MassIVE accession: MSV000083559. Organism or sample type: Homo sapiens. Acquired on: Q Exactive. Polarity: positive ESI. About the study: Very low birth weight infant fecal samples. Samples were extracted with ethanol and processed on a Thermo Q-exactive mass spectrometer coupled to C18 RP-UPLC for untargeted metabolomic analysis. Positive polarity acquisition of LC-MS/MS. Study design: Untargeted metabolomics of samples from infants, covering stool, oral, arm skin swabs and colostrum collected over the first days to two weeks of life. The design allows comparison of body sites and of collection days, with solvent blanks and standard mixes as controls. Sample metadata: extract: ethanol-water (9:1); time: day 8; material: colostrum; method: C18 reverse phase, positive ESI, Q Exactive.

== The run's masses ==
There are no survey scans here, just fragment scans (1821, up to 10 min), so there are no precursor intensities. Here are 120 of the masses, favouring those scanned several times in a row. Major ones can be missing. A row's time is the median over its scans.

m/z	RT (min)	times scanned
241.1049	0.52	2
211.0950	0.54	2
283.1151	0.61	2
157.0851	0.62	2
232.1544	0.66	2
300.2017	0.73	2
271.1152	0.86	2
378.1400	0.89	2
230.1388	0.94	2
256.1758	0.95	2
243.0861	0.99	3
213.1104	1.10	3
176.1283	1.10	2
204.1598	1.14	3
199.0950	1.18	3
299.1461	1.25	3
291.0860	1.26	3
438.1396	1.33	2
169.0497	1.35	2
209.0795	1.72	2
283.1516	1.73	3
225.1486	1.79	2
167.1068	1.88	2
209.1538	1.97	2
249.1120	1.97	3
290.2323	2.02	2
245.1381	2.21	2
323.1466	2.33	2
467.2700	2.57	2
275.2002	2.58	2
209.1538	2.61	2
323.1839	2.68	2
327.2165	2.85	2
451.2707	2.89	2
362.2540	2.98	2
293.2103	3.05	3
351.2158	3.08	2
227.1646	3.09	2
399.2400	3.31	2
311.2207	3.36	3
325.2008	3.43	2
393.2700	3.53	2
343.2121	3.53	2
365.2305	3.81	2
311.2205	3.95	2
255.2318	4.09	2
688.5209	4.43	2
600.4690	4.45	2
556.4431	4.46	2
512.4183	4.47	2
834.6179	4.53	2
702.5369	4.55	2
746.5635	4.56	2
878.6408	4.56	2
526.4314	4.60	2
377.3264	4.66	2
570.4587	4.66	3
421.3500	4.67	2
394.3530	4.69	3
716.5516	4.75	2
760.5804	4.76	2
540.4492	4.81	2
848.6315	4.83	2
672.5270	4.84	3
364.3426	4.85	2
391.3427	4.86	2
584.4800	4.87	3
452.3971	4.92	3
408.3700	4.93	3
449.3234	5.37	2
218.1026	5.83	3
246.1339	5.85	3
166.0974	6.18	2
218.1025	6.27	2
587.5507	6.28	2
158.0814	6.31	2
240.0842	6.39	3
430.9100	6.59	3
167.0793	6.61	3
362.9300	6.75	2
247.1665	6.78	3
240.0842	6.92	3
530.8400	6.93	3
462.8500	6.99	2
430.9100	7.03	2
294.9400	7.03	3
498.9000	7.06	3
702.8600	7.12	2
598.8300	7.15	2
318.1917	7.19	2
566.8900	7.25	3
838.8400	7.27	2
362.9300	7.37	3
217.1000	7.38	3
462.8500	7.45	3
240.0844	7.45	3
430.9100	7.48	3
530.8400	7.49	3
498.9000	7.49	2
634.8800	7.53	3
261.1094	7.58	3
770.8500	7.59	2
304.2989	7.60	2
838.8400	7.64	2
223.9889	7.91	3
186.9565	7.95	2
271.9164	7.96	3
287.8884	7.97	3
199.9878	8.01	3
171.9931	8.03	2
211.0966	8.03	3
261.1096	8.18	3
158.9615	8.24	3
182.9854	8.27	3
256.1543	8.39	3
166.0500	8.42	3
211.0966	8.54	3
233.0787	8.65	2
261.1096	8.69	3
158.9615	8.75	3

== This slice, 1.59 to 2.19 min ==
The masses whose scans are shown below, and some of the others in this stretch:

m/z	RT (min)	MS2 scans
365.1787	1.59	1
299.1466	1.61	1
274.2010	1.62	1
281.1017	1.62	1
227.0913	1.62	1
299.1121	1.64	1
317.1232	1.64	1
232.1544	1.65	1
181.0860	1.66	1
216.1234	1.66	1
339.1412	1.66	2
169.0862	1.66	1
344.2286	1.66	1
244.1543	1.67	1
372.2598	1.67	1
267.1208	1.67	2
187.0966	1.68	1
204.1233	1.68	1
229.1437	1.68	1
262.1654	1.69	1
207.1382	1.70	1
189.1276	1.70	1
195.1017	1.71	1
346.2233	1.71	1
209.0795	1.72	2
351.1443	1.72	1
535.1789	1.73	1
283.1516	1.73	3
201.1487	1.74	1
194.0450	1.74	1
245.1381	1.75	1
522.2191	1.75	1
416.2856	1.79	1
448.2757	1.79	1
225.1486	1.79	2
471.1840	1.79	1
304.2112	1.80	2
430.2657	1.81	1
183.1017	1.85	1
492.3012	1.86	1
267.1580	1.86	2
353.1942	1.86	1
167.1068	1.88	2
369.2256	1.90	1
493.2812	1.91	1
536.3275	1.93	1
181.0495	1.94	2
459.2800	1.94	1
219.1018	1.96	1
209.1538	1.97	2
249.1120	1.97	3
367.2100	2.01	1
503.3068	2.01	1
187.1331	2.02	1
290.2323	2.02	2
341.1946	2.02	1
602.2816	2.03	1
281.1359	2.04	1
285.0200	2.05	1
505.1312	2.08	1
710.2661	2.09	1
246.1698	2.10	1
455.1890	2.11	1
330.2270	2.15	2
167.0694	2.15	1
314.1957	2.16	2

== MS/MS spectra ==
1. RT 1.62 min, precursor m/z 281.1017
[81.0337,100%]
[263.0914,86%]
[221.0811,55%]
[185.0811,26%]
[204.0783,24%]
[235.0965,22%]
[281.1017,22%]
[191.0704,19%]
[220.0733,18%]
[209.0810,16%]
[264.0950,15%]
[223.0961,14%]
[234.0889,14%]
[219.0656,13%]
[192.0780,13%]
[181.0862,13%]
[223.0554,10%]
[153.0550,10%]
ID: Composition C14H17O6+; not identified further.
Peaks: 81.0337 C5H5O+ | 153.0550 C8H9O3+ | 181.0862 C10H13O3+ | 185.0811 C9H13O4+ loss of C5H4O2 | 191.0704 C11H11O3+ loss of C3H6O3 | 192.0780 C11H12O3+• | 204.0783 C12H12O3+• | 209.0810 C11H13O4+ loss of C3H4O2 | 219.0656 C12H11O4+ loss of C2H6O2 | 220.0733 C12H12O4+• | 221.0811 C12H13O4+ loss of C2H4O2 | 223.0961 C12H15O4+ loss of C2H2O2 | 234.0889 C13H14O4+• | 235.0965 C13H15O4+ loss of CH2O2 | 263.0914 C14H15O5+ loss of H2O | 281.1017 C14H17O6+ precursor

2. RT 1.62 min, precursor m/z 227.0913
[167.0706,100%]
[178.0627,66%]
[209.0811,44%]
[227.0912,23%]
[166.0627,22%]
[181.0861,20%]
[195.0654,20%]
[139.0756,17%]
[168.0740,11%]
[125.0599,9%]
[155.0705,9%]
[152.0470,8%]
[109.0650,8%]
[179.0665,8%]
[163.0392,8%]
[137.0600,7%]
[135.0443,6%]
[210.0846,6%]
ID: Composition C11H15O5+; not identified further.
Peaks: 109.0650 C7H9O+ | 125.0599 C7H9O2+ | 135.0443 C8H7O2+ loss of C3H8O3 | 137.0600 C8H9O2+ loss of C3H6O3 | 139.0756 C8H11O2+ loss of C3H4O3 | 155.0705 C8H11O3+ loss of C3H4O2 | 163.0392 C9H7O3+ | 166.0627 C9H10O3+• | 167.0706 C9H11O3+ loss of C2H4O2 | 178.0627 C10H10O3+• | 181.0861 C10H13O3+ loss of CH2O2 | 195.0654 C10H11O4+ loss of CH4O | 209.0811 C11H13O4+ loss of H2O | 227.0912 C11H15O5+ precursor

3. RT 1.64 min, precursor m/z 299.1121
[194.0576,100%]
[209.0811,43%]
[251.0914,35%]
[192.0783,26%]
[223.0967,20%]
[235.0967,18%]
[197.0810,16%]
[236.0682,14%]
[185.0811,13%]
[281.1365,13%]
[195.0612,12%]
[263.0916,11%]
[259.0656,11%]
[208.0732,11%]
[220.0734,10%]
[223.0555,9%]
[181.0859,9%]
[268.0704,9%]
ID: Composition C14H19O7+; not identified further.
Peaks: 181.0859 C10H13O3+ | 185.0811 C9H13O4+ | 192.0783 C11H12O3+• | 194.0576 C10H10O4+• | 197.0810 C10H13O4+ | 208.0732 C11H12O4+• | 209.0811 C11H13O4+ loss of C3H6O3 | 220.0734 C12H12O4+• | 223.0967 C12H15O4+ loss of C2H4O3 | 235.0967 C13H15O4+ loss of CH2O2 + H2O | 236.0682 C12H12O5+• | 251.0914 C13H15O5+ loss of CH4O2 | 263.0916 C14H15O5+ loss of 2 H2O

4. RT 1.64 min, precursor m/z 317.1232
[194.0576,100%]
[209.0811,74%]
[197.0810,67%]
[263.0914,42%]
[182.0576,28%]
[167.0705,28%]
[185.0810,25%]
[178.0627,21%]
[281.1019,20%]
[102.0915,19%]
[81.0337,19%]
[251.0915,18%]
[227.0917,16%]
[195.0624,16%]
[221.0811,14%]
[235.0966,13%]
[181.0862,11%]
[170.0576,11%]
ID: Likely formula C14H20O8 ([M+H]+, ion C14H21O8+).
Peaks: 81.0337 C5H5O+ | 167.0705 C9H11O3+ | 170.0576 C8H10O4+• | 178.0627 C10H10O3+• | 181.0862 C10H13O3+ | 182.0576 C9H10O4+• | 185.0810 C9H13O4+ | 194.0576 C10H10O4+• | 197.0810 C10H13O4+ | 209.0811 C11H13O4+ | 221.0811 C12H13O4+ | 227.0917 C11H15O5+ loss of C3H6O3 | 235.0966 C13H15O4+ | 251.0915 C13H15O5+ | 263.0914 C14H15O5+ loss of 3 H2O | 281.1019 C14H17O6+ loss of 2 H2O

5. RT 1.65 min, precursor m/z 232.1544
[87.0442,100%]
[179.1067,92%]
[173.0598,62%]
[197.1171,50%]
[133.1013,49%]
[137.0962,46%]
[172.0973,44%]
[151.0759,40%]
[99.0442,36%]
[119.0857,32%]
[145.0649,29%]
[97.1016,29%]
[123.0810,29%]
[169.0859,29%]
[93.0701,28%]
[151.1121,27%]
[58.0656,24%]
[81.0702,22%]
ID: Composition C11H22NO4+; not identified further.
Peaks: 81.0702 C6H9+ | 87.0442 C4H7O2+ | 93.0701 C7H9+ | 97.1016 C7H13+ | 99.0442 C5H7O2+ | 119.0857 C9H11+ | 123.0810 C8H11O+ | 133.1013 C10H13+ | 137.0962 C9H13O+ | 151.0759 C9H11O2+ | 151.1121 C10H15O+ | 169.0859 C9H13O3+ | 172.0973 C8H14NO3+ loss of C3H8O | 179.1067 C11H15O2+ loss of 2 H2O + NH3 | 197.1171 C11H17O3+ loss of H2O + NH3

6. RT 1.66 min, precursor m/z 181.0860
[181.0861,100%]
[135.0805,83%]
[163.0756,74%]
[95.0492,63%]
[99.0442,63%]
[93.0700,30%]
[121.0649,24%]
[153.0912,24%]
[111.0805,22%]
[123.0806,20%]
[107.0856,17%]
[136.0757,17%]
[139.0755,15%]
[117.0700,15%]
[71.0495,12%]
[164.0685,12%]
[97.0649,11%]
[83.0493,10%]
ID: Composition C10H13O3+; not identified further.
Peaks: 71.0495 C4H7O+ | 83.0493 C5H7O+ loss of C5H6O2 | 93.0700 C7H9+ loss of C3H4O3 | 95.0492 C6H7O+ loss of C4H6O2 | 97.0649 C6H9O+ loss of C4H4O2 | 99.0442 C5H7O2+ loss of C5H6O | 107.0856 C8H11+ loss of C2H2O3 | 111.0805 C7H11O+ loss of C3H2O2 | 117.0700 C9H9+ loss of CH2O2 + H2O | 121.0649 C8H9O+ loss of C2H4O2 | 123.0806 C8H11O+ loss of C2H2O2 | 135.0805 C9H11O+ loss of CH2O2 | 139.0755 C8H11O2+ loss of C2H2O | 153.0912 C9H13O2+ loss of CO | 163.0756 C10H11O2+ loss of H2O | 181.0861 C10H13O3+ precursor

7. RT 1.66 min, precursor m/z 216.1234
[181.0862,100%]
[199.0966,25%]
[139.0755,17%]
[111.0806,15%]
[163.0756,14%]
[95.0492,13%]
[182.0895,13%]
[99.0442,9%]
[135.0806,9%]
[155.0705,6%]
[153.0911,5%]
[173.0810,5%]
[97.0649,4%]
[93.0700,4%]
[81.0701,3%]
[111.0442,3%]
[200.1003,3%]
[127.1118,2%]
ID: Likely formula C10H14O4 ([M+NH4]+, ion C10H18NO4+).
Structure candidates for C10H14O4 [M+NH4]+, most likely first: 1-(2-methyl-5-oxooxolan-2-yl)pentane-1,4-dione, CC(=O)CCC(=O)C1(C)CCC(=O)O1, p=15% | 5-methyl-5-[(5-oxooxolan-2-yl)methyl]oxolan-2-one, CC1(CC2CCC(=O)O2)CCC(=O)O1, p=3% | other, p=82%
Peaks: 95.0492 C6H7O+ | 97.0649 C6H9O+ | 99.0442 C5H7O2+ | 111.0806 C7H11O+ | 135.0806 C9H11O+ | 139.0755 C8H11O2+ loss of C2H7NO2 | 153.0911 C9H13O2+ loss of CH5NO2 | 155.0705 C8H11O3+ loss of C2H7NO | 163.0756 C10H11O2+ loss of 2 H2O + NH3 | 173.0810 C8H13O4+ loss of C2H5N | 181.0862 C10H13O3+ loss of H2O + NH3 | 199.0966 C10H15O4+ loss of NH3

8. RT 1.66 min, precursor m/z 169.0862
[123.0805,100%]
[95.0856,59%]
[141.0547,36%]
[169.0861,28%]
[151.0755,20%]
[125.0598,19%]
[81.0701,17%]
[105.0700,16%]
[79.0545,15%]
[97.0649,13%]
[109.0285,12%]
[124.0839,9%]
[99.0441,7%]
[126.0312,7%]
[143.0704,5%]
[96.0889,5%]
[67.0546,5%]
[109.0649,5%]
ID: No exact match. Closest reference: Terrein, CCCC1CC(=O)C(=O)C1=O ([M+H]+ 155.0703), shifted by +14.0157 (+CH2). (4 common, 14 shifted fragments) So [M+H]+ of C9H12O3. The scaffold is a hypothesis.
Peaks: 67.0546 C5H7+ | 79.0545 C6H7+ loss of C3H6O3 | 81.0701 C6H9+ loss of C3H4O3 | 95.0856 C7H11+ loss of C2H2O3 | 97.0649 C6H9O+ loss of C3H4O2 | 99.0441 C5H7O2+ loss of C4H6O | 105.0700 C8H9+ loss of CH2O2 + H2O | 109.0285 C6H5O2+ loss of C3H8O | 109.0649 C7H9O+ loss of C2H4O2 | 123.0805 C8H11O+ loss of CH2O2 | 125.0598 C7H9O2+ loss of C2H4O | 151.0755 C9H11O2+ loss of H2O | 169.0861 C9H13O3+ precursor

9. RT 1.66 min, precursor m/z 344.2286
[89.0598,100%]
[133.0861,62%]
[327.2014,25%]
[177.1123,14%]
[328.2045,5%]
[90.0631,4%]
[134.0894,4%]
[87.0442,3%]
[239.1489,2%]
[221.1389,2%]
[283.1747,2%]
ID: heptaethylene glycol, OCCOCCOCCOCCOCCOCCOCCO; C14H30O8, [M+NH4]+. No standard was run. Likely class: Organooxygen compounds.
Structure candidates for C14H30O8 [M+NH4]+, most likely first: heptaethylene glycol, OCCOCCOCCOCCOCCOCCOCCO, p=96% | other, p=4%
Peaks: 89.0598 C4H9O2+ | 133.0861 C6H13O3+ | 177.1123 C8H17O4+ | 327.2014 C14H31O8+ loss of NH3

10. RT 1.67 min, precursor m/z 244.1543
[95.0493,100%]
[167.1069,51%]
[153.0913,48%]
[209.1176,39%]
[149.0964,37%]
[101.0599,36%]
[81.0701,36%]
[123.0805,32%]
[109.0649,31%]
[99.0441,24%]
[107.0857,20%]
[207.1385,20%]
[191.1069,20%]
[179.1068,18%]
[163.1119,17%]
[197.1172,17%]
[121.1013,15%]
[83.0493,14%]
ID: Composition C12H22NO4+; not identified further.
Peaks: 81.0701 C6H9+ | 83.0493 C5H7O+ | 95.0493 C6H7O+ | 99.0441 C5H7O2+ | 101.0599 C5H9O2+ | 107.0857 C8H11+ | 109.0649 C7H9O+ | 121.1013 C9H13+ | 123.0805 C8H11O+ | 149.0964 C10H13O+ | 153.0913 C9H13O2+ loss of C3H9NO2 | 163.1119 C11H15O+ | 167.1069 C10H15O2+ loss of C2H7NO2 | 179.1068 C11H15O2+ | 191.1069 C12H15O2+ loss of 2 H2O + NH3 | 197.1172 C11H17O3+ loss of CH5NO | 209.1176 C12H17O3+ loss of H2O + NH3

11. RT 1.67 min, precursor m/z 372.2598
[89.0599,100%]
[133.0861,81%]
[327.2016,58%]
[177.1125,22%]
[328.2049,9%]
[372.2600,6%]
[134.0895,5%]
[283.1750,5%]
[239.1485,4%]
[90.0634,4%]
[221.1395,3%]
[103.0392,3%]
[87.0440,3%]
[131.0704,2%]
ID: Likely formula C16H34O8 ([M+NH4]+, ion C16H38NO8+). Likely class: Organooxygen compounds.
Structure candidates for C16H34O8 [M+NH4]+, most likely first: CCOCCOCCOCCOCCOCCOCCOCCO, p=20% | other, p=80%
Peaks: 89.0599 C4H9O2+ | 133.0861 C6H13O3+ | 177.1125 C8H17O4+ | 239.1485 C10H23O6+ | 283.1750 C12H27O7+ loss of C4H11NO | 327.2016 C14H31O8+ loss of C2H7N | 372.2600 C16H38NO8+ precursor

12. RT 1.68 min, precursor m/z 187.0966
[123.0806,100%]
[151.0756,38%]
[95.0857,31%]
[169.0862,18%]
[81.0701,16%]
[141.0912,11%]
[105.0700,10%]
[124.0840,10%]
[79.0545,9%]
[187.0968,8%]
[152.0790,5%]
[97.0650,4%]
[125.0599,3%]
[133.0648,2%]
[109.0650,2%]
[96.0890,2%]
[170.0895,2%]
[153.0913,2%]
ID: Composition C9H15O4+; not identified further.
Peaks: 79.0545 C6H7+ | 81.0701 C6H9+ | 95.0857 C7H11+ loss of C2H4O4 | 105.0700 C8H9+ | 123.0806 C8H11O+ loss of CH2O2 + H2O | 141.0912 C8H13O2+ loss of CH2O2 | 151.0756 C9H11O2+ loss of 2 H2O | 169.0862 C9H13O3+ loss of H2O | 187.0968 C9H15O4+ precursor

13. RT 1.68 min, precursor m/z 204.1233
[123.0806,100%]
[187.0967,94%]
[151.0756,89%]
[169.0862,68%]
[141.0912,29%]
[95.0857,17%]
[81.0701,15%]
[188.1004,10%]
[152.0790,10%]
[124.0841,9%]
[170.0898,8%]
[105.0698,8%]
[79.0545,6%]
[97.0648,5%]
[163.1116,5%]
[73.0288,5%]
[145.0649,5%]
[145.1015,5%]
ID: Composition C9H18NO4+; not identified further.
Peaks: 73.0288 C3H5O2+ | 79.0545 C6H7+ | 81.0701 C6H9+ | 95.0857 C7H11+ | 97.0648 C6H9O+ | 105.0698 C8H9+ | 123.0806 C8H11O+ | 141.0912 C8H13O2+ loss of CH5NO2 | 151.0756 C9H11O2+ loss of 2 H2O + NH3 | 169.0862 C9H13O3+ loss of H2O + NH3 | 187.0967 C9H15O4+ loss of NH3

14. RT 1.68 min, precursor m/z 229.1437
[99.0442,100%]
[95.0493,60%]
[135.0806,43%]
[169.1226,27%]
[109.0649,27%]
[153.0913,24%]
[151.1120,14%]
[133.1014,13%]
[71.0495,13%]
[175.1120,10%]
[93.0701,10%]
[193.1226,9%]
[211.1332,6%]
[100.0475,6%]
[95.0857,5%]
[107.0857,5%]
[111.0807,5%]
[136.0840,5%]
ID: Likely formula C12H20O4 ([M+H]+, ion C12H21O4+).
Peaks: 71.0495 C4H7O+ | 93.0701 C7H9+ | 95.0493 C6H7O+ | 95.0857 C7H11+ | 99.0442 C5H7O2+ | 107.0857 C8H11+ | 109.0649 C7H9O+ | 111.0807 C7H11O+ | 133.1014 C10H13+ | 135.0806 C9H11O+ | 151.1120 C10H15O+ loss of C2H6O3 | 153.0913 C9H13O2+ loss of C3H8O2 | 169.1226 C10H17O2+ loss of C2H4O2 | 175.1120 C12H15O+ loss of 3 H2O | 193.1226 C12H17O2+ loss of 2 H2O | 211.1332 C12H19O3+ loss of H2O

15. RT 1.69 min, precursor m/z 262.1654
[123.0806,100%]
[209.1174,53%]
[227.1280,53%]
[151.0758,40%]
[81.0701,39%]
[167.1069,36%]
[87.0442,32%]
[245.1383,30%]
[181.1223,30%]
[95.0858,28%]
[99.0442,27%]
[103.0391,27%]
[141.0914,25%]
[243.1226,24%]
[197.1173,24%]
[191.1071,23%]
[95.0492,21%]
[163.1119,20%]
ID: Likely formula C12H20O5 ([M+NH4]+, ion C12H24NO5+).
Peaks: 81.0701 C6H9+ | 87.0442 C4H7O2+ | 95.0492 C6H7O+ | 95.0858 C7H11+ | 99.0442 C5H7O2+ | 103.0391 C4H7O3+ | 123.0806 C8H11O+ | 141.0914 C8H13O2+ | 151.0758 C9H11O2+ | 163.1119 C11H15O+ | 167.1069 C10H15O2+ | 181.1223 C11H17O2+ | 191.1071 C12H15O2+ | 197.1173 C11H17O3+ | 209.1174 C12H17O3+ loss of 2 H2O + NH3 | 227.1280 C12H19O4+ loss of H2O + NH3 | 245.1383 C12H21O5+ loss of NH3

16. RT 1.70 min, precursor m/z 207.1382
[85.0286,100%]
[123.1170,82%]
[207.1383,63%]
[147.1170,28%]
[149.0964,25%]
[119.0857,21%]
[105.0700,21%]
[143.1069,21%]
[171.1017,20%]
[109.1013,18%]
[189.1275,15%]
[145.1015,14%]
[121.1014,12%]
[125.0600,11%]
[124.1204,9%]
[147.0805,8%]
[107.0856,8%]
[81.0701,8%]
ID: Composition C13H19O2+; not identified further.
Peaks: 81.0701 C6H9+ | 85.0286 C4H5O2+ | 105.0700 C8H9+ | 107.0856 C8H11+ | 109.1013 C8H13+ loss of C5H6O2 | 119.0857 C9H11+ loss of C4H8O2 | 121.1014 C9H13+ loss of C4H6O2 | 123.1170 C9H15+ loss of C4H4O2 | 125.0600 C7H9O2+ loss of C6H10 | 143.1069 C8H15O2+ loss of C5H4 | 145.1015 C11H13+ loss of C2H6O2 | 147.0805 C10H11O+ loss of C3H8O | 147.1170 C11H15+ loss of C2H4O2 | 149.0964 C10H13O+ loss of C3H6O | 189.1275 C13H17O+ loss of H2O | 207.1383 C13H19O2+ precursor

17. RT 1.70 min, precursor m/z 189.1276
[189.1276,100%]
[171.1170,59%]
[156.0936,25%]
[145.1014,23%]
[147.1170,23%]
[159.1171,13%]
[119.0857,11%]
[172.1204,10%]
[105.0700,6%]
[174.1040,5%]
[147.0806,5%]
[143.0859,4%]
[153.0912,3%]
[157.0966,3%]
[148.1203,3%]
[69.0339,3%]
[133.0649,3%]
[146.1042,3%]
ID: Composition C13H17O+; not identified further.
Peaks: 69.0339 C4H5O+ | 105.0700 C8H9+ loss of C5H8O | 119.0857 C9H11+ loss of C4H6O | 133.0649 C9H9O+ loss of C4H8 | 143.0859 C11H11+ loss of C2H6O | 145.1014 C11H13+ loss of C2H4O | 147.0806 C10H11O+ loss of C3H6 | 147.1170 C11H15+ loss of C2H2O | 156.0936 C12H12+• | 159.1171 C12H15+ loss of CH2O | 171.1170 C13H15+ loss of H2O | 189.1276 C13H17O+ precursor

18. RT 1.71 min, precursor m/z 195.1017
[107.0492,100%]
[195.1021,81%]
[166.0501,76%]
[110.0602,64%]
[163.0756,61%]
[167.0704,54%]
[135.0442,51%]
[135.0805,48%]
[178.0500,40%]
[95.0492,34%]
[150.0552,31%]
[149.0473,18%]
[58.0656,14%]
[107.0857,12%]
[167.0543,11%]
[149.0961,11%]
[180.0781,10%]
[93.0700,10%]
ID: Composition C11H15O3+; not identified further.
Structure candidates for C11H14O3 [M+H]+, most likely first: COC(=O)C1=CC(=O)C2CCCCC12, p=14% | ethyl 3-methoxybicyclo[3.2.0]hepta-3,6-diene-1-carboxylate, CCOC(=O)C12C=CC1C=C(OC)C2, p=11% | Methoxyeugenol, C=CCc1cc(OC)c(O)c(OC)c1, p=3% | other, p=72%
Peaks: 93.0700 C7H9+ | 95.0492 C6H7O+ | 107.0492 C7H7O+ loss of C4H8O2 | 107.0857 C8H11+ loss of C3H4O3 | 135.0442 C8H7O2+ loss of C3H8O | 135.0805 C9H11O+ loss of C2H4O2 | 149.0961 C10H13O+ loss of CH2O2 | 163.0756 C10H11O2+ loss of CH4O | 167.0704 C9H11O3+ loss of C2H4 | 180.0781 C10H12O3+• | 195.1021 C11H15O3+ precursor

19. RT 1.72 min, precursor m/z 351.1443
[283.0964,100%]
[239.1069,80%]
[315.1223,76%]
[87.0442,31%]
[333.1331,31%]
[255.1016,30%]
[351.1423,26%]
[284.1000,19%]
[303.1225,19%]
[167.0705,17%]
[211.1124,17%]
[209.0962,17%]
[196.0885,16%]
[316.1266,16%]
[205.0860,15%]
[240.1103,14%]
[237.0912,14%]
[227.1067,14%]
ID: Best formula C18H22O7 as [M+H]+; not identified further.
Peaks: 87.0442 C4H7O2+ | 167.0705 C9H11O3+ | 196.0885 C14H12O+• | 205.0860 C12H13O3+ | 209.0962 C15H13O+ | 211.1124 C15H15O+ | 227.1067 C15H15O2+ | 237.0912 C16H13O2+ | 239.1069 C16H15O2+ | 255.1016 C16H15O3+ | 283.0964 C17H15O4+ | 303.1225 C17H19O5+ loss of CH4O2 | 315.1223 C18H19O5+ loss of 2 H2O | 333.1331 C18H21O6+ loss of H2O | 351.1423 C18H23O7+ precursor

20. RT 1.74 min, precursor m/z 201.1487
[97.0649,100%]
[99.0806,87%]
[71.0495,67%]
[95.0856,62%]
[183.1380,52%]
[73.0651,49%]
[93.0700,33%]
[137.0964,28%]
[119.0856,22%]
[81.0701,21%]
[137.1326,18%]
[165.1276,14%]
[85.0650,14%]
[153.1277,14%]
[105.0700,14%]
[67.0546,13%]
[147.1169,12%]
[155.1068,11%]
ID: Likely formula C11H20O3 ([M+H]+, ion C11H21O3+).
Peaks: 67.0546 C5H7+ | 71.0495 C4H7O+ | 73.0651 C4H9O+ | 81.0701 C6H9+ | 85.0650 C5H9O+ | 93.0700 C7H9+ | 95.0856 C7H11+ | 97.0649 C6H9O+ | 99.0806 C6H11O+ | 105.0700 C8H9+ | 119.0856 C9H11+ | 137.0964 C9H13O+ | 137.1326 C10H17+ loss of CH2O2 + H2O | 147.1169 C11H15+ loss of 3 H2O | 153.1277 C10H17O+ loss of CH4O2 | 155.1068 C9H15O2+ loss of C2H6O | 165.1276 C11H17O+ loss of 2 H2O | 183.1380 C11H19O2+ loss of H2O

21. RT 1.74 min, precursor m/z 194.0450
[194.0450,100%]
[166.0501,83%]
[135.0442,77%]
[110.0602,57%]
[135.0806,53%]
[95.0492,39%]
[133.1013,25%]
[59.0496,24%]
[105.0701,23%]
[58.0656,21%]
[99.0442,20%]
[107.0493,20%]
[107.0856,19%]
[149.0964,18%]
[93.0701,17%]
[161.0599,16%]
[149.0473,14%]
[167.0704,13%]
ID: Tentative composition C9H8NO4+.

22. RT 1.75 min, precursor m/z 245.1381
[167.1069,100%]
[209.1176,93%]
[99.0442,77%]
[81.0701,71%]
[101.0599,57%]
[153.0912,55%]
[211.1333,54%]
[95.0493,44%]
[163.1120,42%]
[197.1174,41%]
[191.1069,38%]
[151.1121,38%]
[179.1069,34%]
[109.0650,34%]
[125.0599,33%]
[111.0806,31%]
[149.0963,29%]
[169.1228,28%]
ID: Elutes with scan 15, and together they fit one molecule, C12H20O5, as [M+NH4]+ there and [M+H]+ here. That would make the ion C12H21O5+.
Peaks: 81.0701 C6H9+ | 95.0493 C6H7O+ | 99.0442 C5H7O2+ | 101.0599 C5H9O2+ | 109.0650 C7H9O+ | 111.0806 C7H11O+ | 125.0599 C7H9O2+ | 149.0963 C10H13O+ | 151.1121 C10H15O+ loss of C2H6O4 | 153.0912 C9H13O2+ loss of C3H8O3 | 163.1120 C11H15O+ | 167.1069 C10H15O2+ loss of C2H6O3 | 169.1228 C10H17O2+ loss of C2H4O3 | 179.1069 C11H15O2+ | 191.1069 C12H15O2+ loss of 3 H2O | 197.1174 C11H17O3+ loss of CH4O2 | 209.1176 C12H17O3+ loss of 2 H2O

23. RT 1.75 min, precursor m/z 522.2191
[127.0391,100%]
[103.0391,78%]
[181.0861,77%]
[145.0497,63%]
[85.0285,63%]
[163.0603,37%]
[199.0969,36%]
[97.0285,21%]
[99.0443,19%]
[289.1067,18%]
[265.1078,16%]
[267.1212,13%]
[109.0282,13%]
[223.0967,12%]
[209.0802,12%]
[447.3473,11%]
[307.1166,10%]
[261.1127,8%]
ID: Likely formula C22H32O13 ([M+NH4]+, ion C22H36NO13+).
Peaks: 85.0285 C4H5O2+ | 97.0285 C5H5O2+ | 99.0443 C5H7O2+ | 103.0391 C4H7O3+ | 109.0282 C6H5O2+ | 127.0391 C6H7O3+ | 145.0497 C6H9O4+ | 163.0603 C6H11O5+ | 181.0861 C10H13O3+ | 199.0969 C10H15O4+ | 209.0802 C11H13O4+ | 223.0967 C12H15O4+ | 261.1127 C15H17O4+ | 265.1078 C14H17O5+

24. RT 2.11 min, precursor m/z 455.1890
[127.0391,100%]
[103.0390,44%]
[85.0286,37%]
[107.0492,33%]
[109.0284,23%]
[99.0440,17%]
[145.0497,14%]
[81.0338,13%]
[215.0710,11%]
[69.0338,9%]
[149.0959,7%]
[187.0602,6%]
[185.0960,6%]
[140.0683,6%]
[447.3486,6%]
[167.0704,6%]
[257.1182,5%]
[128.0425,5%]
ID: Likely formula C22H30O10 ([M+H]+, ion C22H31O10+). Likely class: Saccharolipids.
Peaks: 69.0338 C4H5O+ | 81.0338 C5H5O+ | 85.0286 C4H5O2+ | 99.0440 C5H7O2+ | 103.0390 C4H7O3+ | 107.0492 C7H7O+ | 109.0284 C6H5O2+ | 127.0391 C6H7O3+ | 145.0497 C6H9O4+ | 149.0959 C10H13O+ | 167.0704 C9H11O3+ | 185.0960 C13H13O+ | 187.0602 C8H11O5+ | 215.0710 C13H11O3+ | 257.1182 C16H17O3+

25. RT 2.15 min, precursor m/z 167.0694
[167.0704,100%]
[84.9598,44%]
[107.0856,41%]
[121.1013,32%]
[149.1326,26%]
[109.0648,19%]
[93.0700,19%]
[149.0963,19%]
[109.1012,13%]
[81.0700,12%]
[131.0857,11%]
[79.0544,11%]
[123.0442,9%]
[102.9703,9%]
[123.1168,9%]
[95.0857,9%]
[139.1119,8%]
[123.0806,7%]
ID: Likely formula C9H10O3 ([M+H]+, ion C9H11O3+).

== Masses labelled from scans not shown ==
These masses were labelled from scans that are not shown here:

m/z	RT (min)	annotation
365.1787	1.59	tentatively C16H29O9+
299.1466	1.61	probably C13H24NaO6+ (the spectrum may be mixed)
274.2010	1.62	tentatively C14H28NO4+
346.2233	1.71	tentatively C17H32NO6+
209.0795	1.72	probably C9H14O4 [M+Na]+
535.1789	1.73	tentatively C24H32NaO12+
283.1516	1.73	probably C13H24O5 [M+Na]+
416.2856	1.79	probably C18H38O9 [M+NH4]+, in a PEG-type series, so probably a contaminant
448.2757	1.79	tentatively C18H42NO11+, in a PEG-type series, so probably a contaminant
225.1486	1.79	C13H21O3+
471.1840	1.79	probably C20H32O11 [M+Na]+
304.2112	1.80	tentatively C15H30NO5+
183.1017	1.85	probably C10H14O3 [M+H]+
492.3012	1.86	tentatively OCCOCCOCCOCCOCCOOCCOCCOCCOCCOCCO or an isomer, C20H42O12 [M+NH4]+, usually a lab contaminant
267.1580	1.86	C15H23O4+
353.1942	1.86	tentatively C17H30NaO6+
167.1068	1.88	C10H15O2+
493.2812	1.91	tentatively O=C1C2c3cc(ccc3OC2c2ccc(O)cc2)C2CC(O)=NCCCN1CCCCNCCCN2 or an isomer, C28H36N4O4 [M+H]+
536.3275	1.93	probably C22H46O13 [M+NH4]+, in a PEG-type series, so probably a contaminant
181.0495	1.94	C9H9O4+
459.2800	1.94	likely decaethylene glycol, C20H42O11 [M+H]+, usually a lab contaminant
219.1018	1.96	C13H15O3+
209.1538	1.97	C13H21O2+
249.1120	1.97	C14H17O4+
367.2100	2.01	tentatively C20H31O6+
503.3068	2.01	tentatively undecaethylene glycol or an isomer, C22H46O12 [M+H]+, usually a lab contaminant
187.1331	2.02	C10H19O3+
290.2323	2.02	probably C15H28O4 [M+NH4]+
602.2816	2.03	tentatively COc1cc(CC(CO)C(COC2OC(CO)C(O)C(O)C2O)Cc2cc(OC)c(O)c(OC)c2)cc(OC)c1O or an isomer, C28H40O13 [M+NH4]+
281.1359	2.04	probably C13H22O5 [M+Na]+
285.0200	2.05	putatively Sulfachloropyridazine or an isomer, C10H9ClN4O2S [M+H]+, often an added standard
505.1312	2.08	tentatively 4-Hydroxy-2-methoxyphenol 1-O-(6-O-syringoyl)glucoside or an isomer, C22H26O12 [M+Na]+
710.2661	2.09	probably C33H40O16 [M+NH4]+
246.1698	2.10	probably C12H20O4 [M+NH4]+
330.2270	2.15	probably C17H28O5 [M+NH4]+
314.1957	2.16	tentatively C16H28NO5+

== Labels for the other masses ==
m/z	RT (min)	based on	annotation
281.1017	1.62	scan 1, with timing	probably [M+H-2H2O]+ of the molecule that gives 317.1232 (C14H20O8)
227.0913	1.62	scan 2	C11H15O5+
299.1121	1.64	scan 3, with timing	probably [M+H-H2O]+ of the molecule that gives 317.1232 (C14H20O8)
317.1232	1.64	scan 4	probably C14H20O8 [M+H]+
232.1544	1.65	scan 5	C11H22NO4+
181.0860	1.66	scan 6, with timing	probably [M+H-H2O]+ of the molecule that gives 216.1234 (C10H14O4)
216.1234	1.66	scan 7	probably C10H14O4 [M+NH4]+
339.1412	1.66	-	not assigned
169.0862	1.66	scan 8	probably C9H12O3 [M+H]+
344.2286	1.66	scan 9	heptaethylene glycol, C14H30O8 [M+NH4]+, usually a lab contaminant
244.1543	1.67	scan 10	C12H22NO4+
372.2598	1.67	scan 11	probably C16H34O8 [M+NH4]+, in a PEG-type series, so probably a contaminant
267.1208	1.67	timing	probably [M+Na]+ of the molecule that gives 262.1654 (C12H20O5)
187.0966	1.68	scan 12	C9H15O4+
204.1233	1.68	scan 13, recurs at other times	C9H18NO4+ (perhaps background, or a peak's tail)
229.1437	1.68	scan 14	probably C12H20O4 [M+H]+
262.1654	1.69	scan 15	probably C12H20O5 [M+NH4]+
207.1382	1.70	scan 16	C13H19O2+
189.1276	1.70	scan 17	C13H17O+
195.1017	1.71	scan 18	C11H15O3+
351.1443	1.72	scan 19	probably C18H22O7 [M+H]+
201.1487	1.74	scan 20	probably C11H20O3 [M+H]+
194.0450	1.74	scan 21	tentatively C9H8NO4+
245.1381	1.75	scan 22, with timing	probably [M+H]+ of the molecule that gives 262.1654 (C12H20O5)
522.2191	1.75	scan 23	probably C22H32O13 [M+NH4]+
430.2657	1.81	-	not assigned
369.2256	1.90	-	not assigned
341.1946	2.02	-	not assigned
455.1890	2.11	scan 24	probably C22H30O10 [M+H]+
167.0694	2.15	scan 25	probably C9H10O3 [M+H]+

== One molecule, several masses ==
- At 1.64 min, 3 masses probably come from one molecule, C14H20O8: 317.1232 [M+H]+, 299.1121 [M+H-H2O]+ and 281.1017 [M+H-2H2O]+.
- At 1.66 min, 2 masses probably come from one molecule, C10H14O4: 216.1234 [M+NH4]+ and 181.0860 [M+H-H2O]+.
- At 1.69 min, 3 masses probably come from one molecule, C12H20O5: 262.1654 [M+NH4]+, 245.1381 [M+H]+ and 267.1208 [M+Na]+.